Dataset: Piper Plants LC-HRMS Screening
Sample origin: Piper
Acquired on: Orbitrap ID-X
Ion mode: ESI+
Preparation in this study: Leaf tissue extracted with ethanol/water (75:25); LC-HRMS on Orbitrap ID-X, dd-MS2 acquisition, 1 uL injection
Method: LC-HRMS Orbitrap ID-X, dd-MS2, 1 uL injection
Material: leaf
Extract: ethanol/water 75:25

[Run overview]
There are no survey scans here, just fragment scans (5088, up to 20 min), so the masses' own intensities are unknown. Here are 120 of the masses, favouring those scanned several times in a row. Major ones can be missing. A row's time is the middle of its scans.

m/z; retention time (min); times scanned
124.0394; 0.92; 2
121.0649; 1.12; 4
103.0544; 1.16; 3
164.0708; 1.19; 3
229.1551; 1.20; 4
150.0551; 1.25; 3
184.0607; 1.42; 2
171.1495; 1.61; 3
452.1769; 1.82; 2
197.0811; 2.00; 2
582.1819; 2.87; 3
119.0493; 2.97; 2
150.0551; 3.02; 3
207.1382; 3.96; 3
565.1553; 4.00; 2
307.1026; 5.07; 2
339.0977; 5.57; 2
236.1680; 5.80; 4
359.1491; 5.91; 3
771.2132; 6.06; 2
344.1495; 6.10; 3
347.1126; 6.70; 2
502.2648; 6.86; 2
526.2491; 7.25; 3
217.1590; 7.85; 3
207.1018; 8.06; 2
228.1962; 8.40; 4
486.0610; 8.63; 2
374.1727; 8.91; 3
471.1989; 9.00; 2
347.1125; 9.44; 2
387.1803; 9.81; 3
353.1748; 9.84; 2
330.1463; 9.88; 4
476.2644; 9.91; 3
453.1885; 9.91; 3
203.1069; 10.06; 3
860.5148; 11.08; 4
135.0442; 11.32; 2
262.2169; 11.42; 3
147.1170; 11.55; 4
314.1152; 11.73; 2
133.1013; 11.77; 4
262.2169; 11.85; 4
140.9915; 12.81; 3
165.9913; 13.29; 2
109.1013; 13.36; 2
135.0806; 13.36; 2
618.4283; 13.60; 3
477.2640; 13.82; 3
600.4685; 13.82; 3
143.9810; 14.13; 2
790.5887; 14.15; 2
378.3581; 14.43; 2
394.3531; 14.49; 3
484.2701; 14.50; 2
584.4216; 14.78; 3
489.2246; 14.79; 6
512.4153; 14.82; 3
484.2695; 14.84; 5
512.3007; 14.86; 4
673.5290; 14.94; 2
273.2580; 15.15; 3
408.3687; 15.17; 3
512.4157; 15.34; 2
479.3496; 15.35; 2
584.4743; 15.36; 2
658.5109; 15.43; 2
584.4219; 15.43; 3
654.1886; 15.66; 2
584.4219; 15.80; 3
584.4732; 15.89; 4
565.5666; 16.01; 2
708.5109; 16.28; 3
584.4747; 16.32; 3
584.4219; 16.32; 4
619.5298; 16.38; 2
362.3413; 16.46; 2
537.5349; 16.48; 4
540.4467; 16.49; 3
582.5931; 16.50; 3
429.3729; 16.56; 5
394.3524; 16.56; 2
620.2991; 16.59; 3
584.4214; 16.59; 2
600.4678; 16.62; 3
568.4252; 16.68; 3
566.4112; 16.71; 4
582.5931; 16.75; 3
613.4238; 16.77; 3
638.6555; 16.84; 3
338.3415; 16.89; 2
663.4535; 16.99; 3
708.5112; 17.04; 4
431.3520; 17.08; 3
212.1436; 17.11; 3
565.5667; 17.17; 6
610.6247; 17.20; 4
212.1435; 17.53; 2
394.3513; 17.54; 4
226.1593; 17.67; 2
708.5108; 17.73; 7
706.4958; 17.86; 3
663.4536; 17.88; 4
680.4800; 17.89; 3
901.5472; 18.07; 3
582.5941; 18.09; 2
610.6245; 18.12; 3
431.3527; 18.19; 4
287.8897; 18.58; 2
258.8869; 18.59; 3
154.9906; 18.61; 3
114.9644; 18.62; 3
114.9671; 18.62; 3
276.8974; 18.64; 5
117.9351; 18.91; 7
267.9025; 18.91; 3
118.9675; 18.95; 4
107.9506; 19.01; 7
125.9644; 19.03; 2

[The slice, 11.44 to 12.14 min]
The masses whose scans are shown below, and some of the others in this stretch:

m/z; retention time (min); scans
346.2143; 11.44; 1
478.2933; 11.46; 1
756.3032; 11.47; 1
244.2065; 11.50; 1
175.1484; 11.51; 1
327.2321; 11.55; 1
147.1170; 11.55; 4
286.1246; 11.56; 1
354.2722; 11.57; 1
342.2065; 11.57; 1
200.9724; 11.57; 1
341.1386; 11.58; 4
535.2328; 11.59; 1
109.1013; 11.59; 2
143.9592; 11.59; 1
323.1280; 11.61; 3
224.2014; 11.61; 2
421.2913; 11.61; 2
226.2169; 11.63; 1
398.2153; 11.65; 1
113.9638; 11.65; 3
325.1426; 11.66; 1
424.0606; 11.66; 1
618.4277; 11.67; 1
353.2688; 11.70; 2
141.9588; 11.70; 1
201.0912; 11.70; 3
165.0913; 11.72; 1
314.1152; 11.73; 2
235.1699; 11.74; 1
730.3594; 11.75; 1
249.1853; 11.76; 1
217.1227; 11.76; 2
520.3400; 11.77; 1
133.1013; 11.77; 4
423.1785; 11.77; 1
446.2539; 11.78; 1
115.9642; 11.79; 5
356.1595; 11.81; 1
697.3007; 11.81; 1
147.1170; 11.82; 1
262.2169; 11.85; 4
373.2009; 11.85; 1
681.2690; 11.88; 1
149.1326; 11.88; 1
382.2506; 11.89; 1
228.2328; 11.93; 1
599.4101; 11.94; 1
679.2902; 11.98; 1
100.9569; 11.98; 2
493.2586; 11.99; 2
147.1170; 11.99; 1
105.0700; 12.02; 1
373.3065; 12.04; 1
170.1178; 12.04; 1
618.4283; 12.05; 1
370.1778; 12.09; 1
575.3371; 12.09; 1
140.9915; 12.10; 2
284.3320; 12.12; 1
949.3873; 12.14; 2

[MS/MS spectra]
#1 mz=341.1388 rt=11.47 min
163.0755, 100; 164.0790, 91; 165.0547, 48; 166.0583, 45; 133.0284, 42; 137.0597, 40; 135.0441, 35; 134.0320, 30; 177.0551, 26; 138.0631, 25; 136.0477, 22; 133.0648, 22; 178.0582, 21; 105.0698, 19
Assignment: The ion is C20H21O5+.
Annotated peaks: 105.0698 C8H9+ | 133.0284 C8H5O2+ | 133.0648 C9H9O+ | 135.0441 C8H7O2+ | 137.0597 C8H9O2+ | 163.0755 C10H11O2+ (C10H10O3 lost) | 165.0547 C9H9O3+ (C11H12O2 lost) | 177.0551 C10H9O3+ (C10H12O2 lost)

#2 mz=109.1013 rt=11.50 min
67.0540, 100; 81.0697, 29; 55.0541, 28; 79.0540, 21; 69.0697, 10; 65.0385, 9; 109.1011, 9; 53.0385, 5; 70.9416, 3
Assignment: The ion is C8H13+.
Annotated peaks: 53.0385 C4H5+ (C4H8 lost) | 55.0541 C4H7+ (C4H6 lost) | 65.0385 C5H5+ (C3H8 lost) | 67.0540 C5H7+ (C3H6 lost) | 69.0697 C5H9+ (C3H4 lost) | 79.0540 C6H7+ (C2H6 lost) | 81.0697 C6H9+ (C2H4 lost) | 109.1011 C8H13+ (precursor)

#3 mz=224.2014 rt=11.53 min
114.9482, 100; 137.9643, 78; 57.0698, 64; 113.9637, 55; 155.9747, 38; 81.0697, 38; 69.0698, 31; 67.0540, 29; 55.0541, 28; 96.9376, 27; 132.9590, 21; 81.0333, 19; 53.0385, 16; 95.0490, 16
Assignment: The ion is C14H26NO+. Much of the strong signal is not assigned to this ion.

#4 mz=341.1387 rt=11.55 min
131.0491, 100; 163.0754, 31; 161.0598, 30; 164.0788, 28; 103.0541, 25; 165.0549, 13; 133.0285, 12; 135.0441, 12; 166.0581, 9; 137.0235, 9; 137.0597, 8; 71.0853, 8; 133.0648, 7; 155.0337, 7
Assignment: Tentatively COc1cc(C=CCOCC=Cc2ccc3c(c2)OCO3)ccc1O (C20H20O5, [M+H]+).
Annotated peaks: 71.0853 C5H11+ | 103.0541 C8H7+ | 131.0491 C9H7O+ | 133.0285 C8H5O2+ | 133.0648 C9H9O+ | 135.0441 C8H7O2+ | 137.0235 C7H5O3+ | 137.0597 C8H9O2+ | 155.0337 C7H7O4+ (C13H14O lost) | 161.0598 C10H9O2+ (C10H12O3 lost) | 163.0754 C10H11O2+ (C10H10O3 lost) | 165.0549 C9H9O3+ (C11H12O2 lost)
Ranked candidates for C20H20O5 [M+H]+: COc1cc(C=CCOCC=Cc2ccc3c(c2)OCO3)ccc1O, p=0.53 | none of these, p=0.47

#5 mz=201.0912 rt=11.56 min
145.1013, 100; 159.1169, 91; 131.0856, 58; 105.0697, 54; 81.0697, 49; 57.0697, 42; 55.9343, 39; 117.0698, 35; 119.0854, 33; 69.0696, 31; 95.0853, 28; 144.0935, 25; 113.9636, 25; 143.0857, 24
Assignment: Tentative composition C13H13O2+.
Annotated peaks: 69.0696 C5H9+ (C8H4O2 lost) | 81.0697 C6H9+ (C7H4O2 lost) | 105.0697 C8H9+ (C5H4O2 lost) | 117.0698 C9H9+ (C4H4O2 lost) | 119.0854 C9H11+ (C4H2O2 lost) | 131.0856 C10H11+ (C3H2O2 lost) | 143.0857 C11H11+ (C2H2O2 lost) | 144.0935 C11H12+• | 145.1013 C11H13+ (C2O2 lost)

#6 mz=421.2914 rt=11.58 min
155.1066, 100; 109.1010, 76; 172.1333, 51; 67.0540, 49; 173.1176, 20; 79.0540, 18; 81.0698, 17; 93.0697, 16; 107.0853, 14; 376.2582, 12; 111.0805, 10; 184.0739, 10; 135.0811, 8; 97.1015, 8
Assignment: Ranked ion formulas (unconfirmed): C20H41N2O7+, score 0.40. Low-mass fragments fit 173.1176 C9H17O3+, 172.1333 C9H18NO2+, 155.1066 C9H15O2+, 111.0805 C7H11O+, 109.1010 C8H13+, 107.0853 C8H11+, 97.1015 C7H13+, 93.0697 C7H9+, 81.0698 C6H9+, 79.0540 C6H7+, 67.0540 C5H7+.

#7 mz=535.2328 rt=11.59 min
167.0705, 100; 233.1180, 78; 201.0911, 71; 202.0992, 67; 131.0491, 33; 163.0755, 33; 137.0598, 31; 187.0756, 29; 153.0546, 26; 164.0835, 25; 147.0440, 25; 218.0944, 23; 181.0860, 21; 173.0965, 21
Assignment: Low-mass fragments fit 167.0705 C9H11O3+, 153.0546 C8H9O3+, 137.0598 C8H9O2+.

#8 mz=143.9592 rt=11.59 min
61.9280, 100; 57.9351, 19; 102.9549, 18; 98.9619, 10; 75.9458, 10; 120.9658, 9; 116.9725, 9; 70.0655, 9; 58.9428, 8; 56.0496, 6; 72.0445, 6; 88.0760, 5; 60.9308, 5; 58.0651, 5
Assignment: Likely inorganic or metal-containing ion.

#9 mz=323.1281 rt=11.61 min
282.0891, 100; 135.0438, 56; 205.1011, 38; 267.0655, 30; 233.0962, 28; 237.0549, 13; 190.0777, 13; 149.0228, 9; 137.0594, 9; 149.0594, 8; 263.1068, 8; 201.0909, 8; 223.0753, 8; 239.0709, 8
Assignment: Tentatively Burchellin, C=CCC12C=C(OC)C(=O)C=C1OC(c1ccc3c(c1)OCO3)C2C (C20H20O5, [M+H-H2O]+).
Annotated peaks: 135.0438 C8H7O2+ (C12H12O2 lost) | 137.0594 C8H9O2+ (C12H10O2 lost) | 149.0228 C8H5O3+ (C12H14O lost) | 149.0594 C9H9O2+ (C11H10O2 lost) | 190.0777 C15H10+• | 201.0909 C13H13O2+ (C7H6O2 lost) | 205.1011 C16H13+ (C4H6O4 lost) | 223.0753 C15H11O2+ (C5H8O2 lost) | 233.0962 C17H13O+ (C3H6O3 lost) | 237.0549 C15H9O3+ (C5H10O lost) | 239.0709 C15H11O3+ (C5H8O lost) | 263.1068 C18H15O2+ (C2H4O2 lost) | 267.0655 C16H11O4+ (C4H8 lost) | 282.0891 C17H14O4+•
Ranked candidates for C20H20O5 [M+H-H2O]+: Burchellin, C=CCC12C=C(OC)C(=O)C=C1OC(c1ccc3c(c1)OCO3)C2C, p=0.52 | none of these, p=0.48

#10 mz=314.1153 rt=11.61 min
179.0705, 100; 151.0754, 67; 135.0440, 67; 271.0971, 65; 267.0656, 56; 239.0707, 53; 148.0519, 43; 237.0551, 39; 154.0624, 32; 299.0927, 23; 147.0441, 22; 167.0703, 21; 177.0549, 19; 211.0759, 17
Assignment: Ranked ion formulas (unconfirmed): C14H21NO5P+, score 0.47; C15H21ClNO4+, score 0.11. Low-mass fragments fit 167.0703 C9H11O3+, 151.0754 C9H11O2+.

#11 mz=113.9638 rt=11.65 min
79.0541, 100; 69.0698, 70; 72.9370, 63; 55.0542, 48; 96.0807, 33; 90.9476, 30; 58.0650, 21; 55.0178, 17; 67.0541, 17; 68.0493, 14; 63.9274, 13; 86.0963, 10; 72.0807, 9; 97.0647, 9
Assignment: Unknown.

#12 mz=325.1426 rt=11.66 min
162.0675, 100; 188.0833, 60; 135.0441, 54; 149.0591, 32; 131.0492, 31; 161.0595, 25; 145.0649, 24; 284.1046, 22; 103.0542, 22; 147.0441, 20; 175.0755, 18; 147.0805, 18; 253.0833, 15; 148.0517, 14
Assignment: Likely formula C20H20O4 ([M+H]+, ion C20H21O4+).
Annotated peaks: 103.0542 C8H7+ | 131.0492 C9H7O+ (C11H14O3 lost) | 135.0441 C8H7O2+ (C12H14O2 lost) | 145.0649 C10H9O+ (C10H12O3 lost) | 147.0441 C9H7O2+ (C11H14O2 lost) | 147.0805 C10H11O+ (C10H10O3 lost) | 148.0517 C9H8O2+• | 149.0591 C9H9O2+ (C11H12O2 lost) | 161.0595 C10H9O2+ (C10H12O2 lost) | 162.0675 C10H10O2+• | 175.0755 C11H11O2+ (C9H10O2 lost) | 188.0833 C12H12O2+• | 284.1046 C17H16O4+•
Ranked candidates for C20H20O4 [M+H]+: Licarin, CC=Cc1cc(OC)c2c(c1)C(C)C(c1ccc3c(c1)OCO3)O2, p=0.32 | CC=Cc1cc(OC)c2c(c1)C(C)C(c1ccc3cc1OCO3)O2, p=0.03 | none of these, p=0.65

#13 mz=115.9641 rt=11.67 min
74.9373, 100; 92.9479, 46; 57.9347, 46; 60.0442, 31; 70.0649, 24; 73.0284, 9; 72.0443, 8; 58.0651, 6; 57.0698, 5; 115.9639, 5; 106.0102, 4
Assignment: Reads as nickel adduct ion (NiC2H4NO+).

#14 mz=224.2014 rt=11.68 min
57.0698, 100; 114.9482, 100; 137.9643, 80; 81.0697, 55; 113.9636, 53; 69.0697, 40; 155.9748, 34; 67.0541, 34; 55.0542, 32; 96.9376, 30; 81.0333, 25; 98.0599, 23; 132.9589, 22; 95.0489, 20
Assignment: Tentatively the lipid FA 10:2 amide of isobutylamine (C14H25NO, [M+H]+).
Annotated peaks: 55.0542 C4H7+ (C10H19NO lost) | 57.0698 C4H9+ (C10H17NO lost) | 67.0541 C5H7+ (C9H19NO lost) | 69.0697 C5H9+ (C9H17NO lost) | 81.0333 C5H5O+ (C9H21N lost) | 81.0697 C6H9+ (C8H17NO lost) | 95.0489 C6H7O+ (C8H19N lost) | 98.0599 C5H8NO+ (C9H18 lost)

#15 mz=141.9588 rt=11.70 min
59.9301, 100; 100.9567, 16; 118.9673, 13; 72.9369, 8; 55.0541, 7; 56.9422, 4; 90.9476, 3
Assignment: Likely inorganic or metal-containing ion.

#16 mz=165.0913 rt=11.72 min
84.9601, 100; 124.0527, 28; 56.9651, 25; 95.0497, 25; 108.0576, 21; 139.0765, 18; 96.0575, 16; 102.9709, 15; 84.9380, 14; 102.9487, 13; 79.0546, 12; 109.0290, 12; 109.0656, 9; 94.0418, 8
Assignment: The ion is C10H13O2+. Much of the strong signal is not assigned to this ion.

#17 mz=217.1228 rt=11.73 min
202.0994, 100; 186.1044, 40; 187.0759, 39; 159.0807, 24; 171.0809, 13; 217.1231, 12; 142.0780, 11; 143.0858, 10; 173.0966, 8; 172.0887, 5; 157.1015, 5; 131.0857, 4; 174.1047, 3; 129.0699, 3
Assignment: Likely formula C14H16O2 ([M+H]+, ion C14H17O2+).
Annotated peaks: 131.0857 C10H11+ (C4H6O2 lost) | 142.0780 C11H10+• | 143.0858 C11H11+ (C3H6O2 lost) | 157.1015 C12H13+ (C2H4O2 lost) | 159.0807 C11H11O+ (C3H6O lost) | 171.0809 C12H11O+ (C2H6O lost) | 173.0966 C12H13O+ (C2H4O lost) | 186.1044 C13H14O+• | 187.0759 C12H11O2+ (C2H6 lost) | 202.0994 C13H14O2+• | 217.1231 C14H17O2+ (precursor)

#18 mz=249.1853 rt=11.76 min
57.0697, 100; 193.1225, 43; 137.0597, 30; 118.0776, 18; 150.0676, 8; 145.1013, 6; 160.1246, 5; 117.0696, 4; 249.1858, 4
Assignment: The ion is C16H25O2+.
Annotated peaks: 57.0697 C4H9+ (C12H16O2 lost) | 117.0696 C9H9+ (C7H16O2 lost) | 118.0776 C9H10+• | 137.0597 C8H9O2+ (C8H16 lost) | 145.1013 C11H13+ (C5H12O2 lost) | 193.1225 C12H17O2+ (C4H8 lost) | 249.1858 C16H25O2+ (precursor)

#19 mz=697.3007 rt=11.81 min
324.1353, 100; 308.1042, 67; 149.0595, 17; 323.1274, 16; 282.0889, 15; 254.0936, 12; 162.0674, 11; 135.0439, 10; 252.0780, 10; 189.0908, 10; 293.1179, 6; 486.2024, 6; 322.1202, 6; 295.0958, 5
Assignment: Ranked ion formulas (unconfirmed): C41H45O10+, score 0.61. Top candidate: [M+H]+ of C41H44O10. Under C41H45O10+: fragments: 323.1274 C20H19O4+, 295.0958 C18H15O4+, 293.1179 C19H17O3+, 189.0908 C12H13O2+, 149.0595 C9H9O2+, 135.0439 C8H7O2+.

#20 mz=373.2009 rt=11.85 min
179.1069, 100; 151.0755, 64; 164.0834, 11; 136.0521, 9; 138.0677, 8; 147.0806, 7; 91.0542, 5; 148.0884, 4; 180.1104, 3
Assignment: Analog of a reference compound (COc1ccc(CC(C)Oc2ccc(C=CC=O)cc2OC)cc1OC); mass difference +16.0313, +CH4. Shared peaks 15, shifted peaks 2. Formula C22H28O5, [M+H]+. Treat the relationship as a lead only.
Annotated peaks: 91.0542 C7H7+ | 147.0806 C10H11O+ | 151.0755 C9H11O2+ | 164.0834 C10H12O2+• | 179.1069 C11H15O2+ (C11H14O3 lost)

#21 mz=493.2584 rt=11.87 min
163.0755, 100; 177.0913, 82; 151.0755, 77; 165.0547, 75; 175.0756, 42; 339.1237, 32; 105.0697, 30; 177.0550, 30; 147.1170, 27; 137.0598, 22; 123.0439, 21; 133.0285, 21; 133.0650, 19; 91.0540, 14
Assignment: Tentative composition C30H37O6+.
Annotated peaks: 91.0540 C7H7+ | 105.0697 C8H9+ | 123.0439 C7H7O2+ | 133.0285 C8H5O2+ | 133.0650 C9H9O+ | 137.0598 C8H9O2+ | 147.1170 C11H15+ | 151.0755 C9H11O2+ | 163.0755 C10H11O2+ | 165.0547 C9H9O3+ | 175.0756 C11H11O2+ | 177.0550 C10H9O3+ | 177.0913 C11H13O2+

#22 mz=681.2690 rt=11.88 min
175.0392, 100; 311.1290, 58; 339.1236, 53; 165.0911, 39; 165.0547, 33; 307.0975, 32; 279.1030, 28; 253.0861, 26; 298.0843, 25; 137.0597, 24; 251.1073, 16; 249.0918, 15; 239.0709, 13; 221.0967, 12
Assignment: Low-mass fragments fit 165.0911 C10H13O2+, 137.0597 C8H9O2+.

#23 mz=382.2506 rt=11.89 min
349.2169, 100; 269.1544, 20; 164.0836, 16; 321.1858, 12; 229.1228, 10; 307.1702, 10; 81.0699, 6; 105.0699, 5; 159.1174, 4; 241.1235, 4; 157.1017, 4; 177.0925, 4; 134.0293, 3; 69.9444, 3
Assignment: Ranked ion formulas (unconfirmed): C21H37NO3P+, score 0.08. Low-mass fragments fit 81.0699 C6H9+.

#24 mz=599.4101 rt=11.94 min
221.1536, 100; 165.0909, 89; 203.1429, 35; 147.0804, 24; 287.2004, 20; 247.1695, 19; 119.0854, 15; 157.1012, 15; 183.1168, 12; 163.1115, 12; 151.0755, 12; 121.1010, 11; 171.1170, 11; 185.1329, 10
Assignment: Tentative composition C40H55O4+.
Annotated peaks: 119.0854 C9H11+ | 121.1010 C9H13+ | 147.0804 C10H11O+ | 151.0755 C9H11O2+ | 157.1012 C12H13+ | 163.1115 C11H15O+ | 165.0909 C10H13O2+ | 171.1170 C13H15+ | 183.1168 C14H15+ | 185.1329 C14H17+ | 203.1429 C14H19O+ | 221.1536 C14H21O2+ | 247.1695 C16H23O2+ | 287.2004 C19H27O2+

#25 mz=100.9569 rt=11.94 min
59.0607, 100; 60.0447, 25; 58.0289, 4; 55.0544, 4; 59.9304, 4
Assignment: No annotation.

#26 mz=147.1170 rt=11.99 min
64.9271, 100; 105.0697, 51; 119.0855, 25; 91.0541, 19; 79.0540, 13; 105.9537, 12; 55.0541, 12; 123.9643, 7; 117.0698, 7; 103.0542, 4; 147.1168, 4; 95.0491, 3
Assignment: The ion is C11H15+.
Annotated peaks: 55.0541 C4H7+ (C7H8 lost) | 79.0540 C6H7+ (C5H8 lost) | 91.0541 C7H7+ (C4H8 lost) | 105.0697 C8H9+ (C3H6 lost) | 117.0698 C9H9+ (C2H6 lost) | 119.0855 C9H11+ (C2H4 lost) | 147.1168 C11H15+ (precursor)

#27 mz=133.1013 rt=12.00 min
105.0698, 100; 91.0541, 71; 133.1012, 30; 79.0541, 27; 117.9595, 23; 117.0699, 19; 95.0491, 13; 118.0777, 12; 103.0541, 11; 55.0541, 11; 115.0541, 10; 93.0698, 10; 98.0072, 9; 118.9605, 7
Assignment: The ion is C10H13+.
Annotated peaks: 55.0541 C4H7+ (C6H6 lost) | 79.0541 C6H7+ (C4H6 lost) | 91.0541 C7H7+ (C3H6 lost) | 93.0698 C7H9+ (C3H4 lost) | 103.0541 C8H7+ (C2H6 lost) | 105.0698 C8H9+ (C2H4 lost) | 117.0699 C9H9+ (CH4 lost) | 118.0777 C9H10+• | 133.1012 C10H13+ (precursor)

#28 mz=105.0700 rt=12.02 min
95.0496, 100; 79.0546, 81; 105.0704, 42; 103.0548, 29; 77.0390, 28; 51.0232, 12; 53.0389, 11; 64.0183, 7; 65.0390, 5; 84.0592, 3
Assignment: The ion is C8H9+.
Annotated peaks: 51.0232 C4H3+ (C4H6 lost) | 53.0389 C4H5+ (C4H4 lost) | 65.0390 C5H5+ (C3H4 lost) | 77.0390 C6H5+ (C2H4 lost) | 79.0546 C6H7+ (C2H2 lost) | 105.0704 C8H9+ (precursor)

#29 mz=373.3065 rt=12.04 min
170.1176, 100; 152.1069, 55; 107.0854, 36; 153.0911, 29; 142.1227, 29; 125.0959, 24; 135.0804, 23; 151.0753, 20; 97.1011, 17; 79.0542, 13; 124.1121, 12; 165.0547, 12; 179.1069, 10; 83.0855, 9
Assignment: Ranked ion formulas (unconfirmed): C20H41N2O4+, score 0.72. Under C20H41N2O4+: fragments: 179.1069 C11H15O2+, 170.1176 C9H16NO2+, 165.0547 C9H9O3+, 153.0911 C9H13O2+, 152.1069 C9H14NO+, 151.0753 C9H11O2+, 142.1227 C8H16NO+, 135.0804 C9H11O+, 125.0959 C8H13O+, 124.1121 C8H14N+, 107.0854 C8H11+, 97.1011 C7H13+, 83.0855 C6H11+, 79.0542 C6H7+.

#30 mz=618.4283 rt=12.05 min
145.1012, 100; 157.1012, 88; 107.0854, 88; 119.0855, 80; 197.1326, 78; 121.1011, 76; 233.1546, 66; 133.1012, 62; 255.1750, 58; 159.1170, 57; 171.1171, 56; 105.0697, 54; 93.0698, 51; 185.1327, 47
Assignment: Low-mass fragments fit 171.1171 C13H15+, 159.1170 C12H15+, 157.1012 C12H13+, 145.1012 C11H13+, 133.1012 C10H13+, 121.1011 C9H13+, 119.0855 C9H11+, 107.0854 C8H11+, 105.0697 C8H9+, 93.0698 C7H9+.

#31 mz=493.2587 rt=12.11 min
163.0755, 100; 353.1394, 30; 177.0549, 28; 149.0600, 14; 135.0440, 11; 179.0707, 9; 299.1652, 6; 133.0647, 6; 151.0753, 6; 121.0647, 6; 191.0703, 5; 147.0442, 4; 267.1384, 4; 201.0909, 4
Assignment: The ion is C30H37O6+.
Annotated peaks: 121.0647 C8H9O+ | 133.0647 C9H9O+ | 135.0440 C8H7O2+ | 147.0442 C9H7O2+ | 149.0600 C9H9O2+ | 151.0753 C9H11O2+ | 163.0755 C10H11O2+ | 177.0549 C10H9O3+ | 179.0707 C10H11O3+ | 191.0703 C11H11O3+ | 267.1384 C18H19O2+

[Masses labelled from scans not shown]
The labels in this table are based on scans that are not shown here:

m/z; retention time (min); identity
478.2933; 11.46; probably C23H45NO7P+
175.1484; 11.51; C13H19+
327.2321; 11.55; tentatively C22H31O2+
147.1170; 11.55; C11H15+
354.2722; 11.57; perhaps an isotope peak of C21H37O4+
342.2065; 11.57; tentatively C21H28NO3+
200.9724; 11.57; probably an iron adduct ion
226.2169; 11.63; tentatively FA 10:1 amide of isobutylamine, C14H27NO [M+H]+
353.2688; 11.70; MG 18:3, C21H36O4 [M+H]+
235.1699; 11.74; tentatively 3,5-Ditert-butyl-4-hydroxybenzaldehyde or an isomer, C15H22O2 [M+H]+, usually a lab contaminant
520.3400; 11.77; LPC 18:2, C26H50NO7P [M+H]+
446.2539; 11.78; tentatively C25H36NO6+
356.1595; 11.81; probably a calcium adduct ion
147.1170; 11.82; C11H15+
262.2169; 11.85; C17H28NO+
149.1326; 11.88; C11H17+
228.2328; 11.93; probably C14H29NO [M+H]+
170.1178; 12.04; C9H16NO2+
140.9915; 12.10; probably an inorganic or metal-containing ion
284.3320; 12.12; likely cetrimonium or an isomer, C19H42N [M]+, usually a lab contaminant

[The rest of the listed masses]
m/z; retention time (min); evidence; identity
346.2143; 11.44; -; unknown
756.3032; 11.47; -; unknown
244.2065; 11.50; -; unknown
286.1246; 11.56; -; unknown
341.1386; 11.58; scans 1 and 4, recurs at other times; tentatively COc1cc(C=CCOCC=Cc2ccc3c(c2)OCO3)ccc1O, C20H20O5 [M+H]+ (perhaps background, or a peak's tail)
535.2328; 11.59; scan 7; unknown
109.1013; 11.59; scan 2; C8H13+
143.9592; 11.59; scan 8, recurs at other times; probably an inorganic or metal-containing ion (perhaps background, or a peak's tail)
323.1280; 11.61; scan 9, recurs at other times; tentatively Burchellin, C20H20O5 [M+H-H2O]+ (perhaps background, or a peak's tail)
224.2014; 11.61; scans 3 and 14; tentatively FA 10:2 amide of isobutylamine, C14H25NO [M+H]+
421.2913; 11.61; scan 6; unknown
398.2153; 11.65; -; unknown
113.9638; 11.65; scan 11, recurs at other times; unknown (perhaps background, or a peak's tail)
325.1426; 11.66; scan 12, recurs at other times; probably C20H20O4 [M+H]+ (perhaps background, or a peak's tail)
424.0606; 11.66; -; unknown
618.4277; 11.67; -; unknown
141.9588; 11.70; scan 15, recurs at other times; probably an inorganic or metal-containing ion (perhaps background, or a peak's tail)
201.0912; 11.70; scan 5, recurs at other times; tentatively C13H13O2+ (perhaps background, or a peak's tail)
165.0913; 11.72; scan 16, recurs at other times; probably C10H13O2+ (the spectrum may be mixed) (perhaps background, or a peak's tail)
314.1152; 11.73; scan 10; unknown
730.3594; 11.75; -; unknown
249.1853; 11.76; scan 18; C16H25O2+
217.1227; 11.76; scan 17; probably C14H16O2 [M+H]+
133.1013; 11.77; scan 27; C10H13+
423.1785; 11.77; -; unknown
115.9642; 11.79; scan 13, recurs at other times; probably a nickel adduct ion (perhaps background, or a peak's tail)
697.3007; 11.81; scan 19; unknown
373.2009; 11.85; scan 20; probably C22H28O5 [M+H]+
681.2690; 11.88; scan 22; unknown
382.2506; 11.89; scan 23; unknown
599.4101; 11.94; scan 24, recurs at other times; tentatively C40H55O4+ (perhaps background, or a peak's tail)
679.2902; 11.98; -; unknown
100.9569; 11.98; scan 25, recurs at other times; unknown (perhaps background, or a peak's tail)
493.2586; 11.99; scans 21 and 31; tentatively C30H37O6+
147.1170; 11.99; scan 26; C11H15+
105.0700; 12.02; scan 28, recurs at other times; C8H9+ (perhaps background, or a peak's tail)
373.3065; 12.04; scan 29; unknown
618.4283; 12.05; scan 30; unknown
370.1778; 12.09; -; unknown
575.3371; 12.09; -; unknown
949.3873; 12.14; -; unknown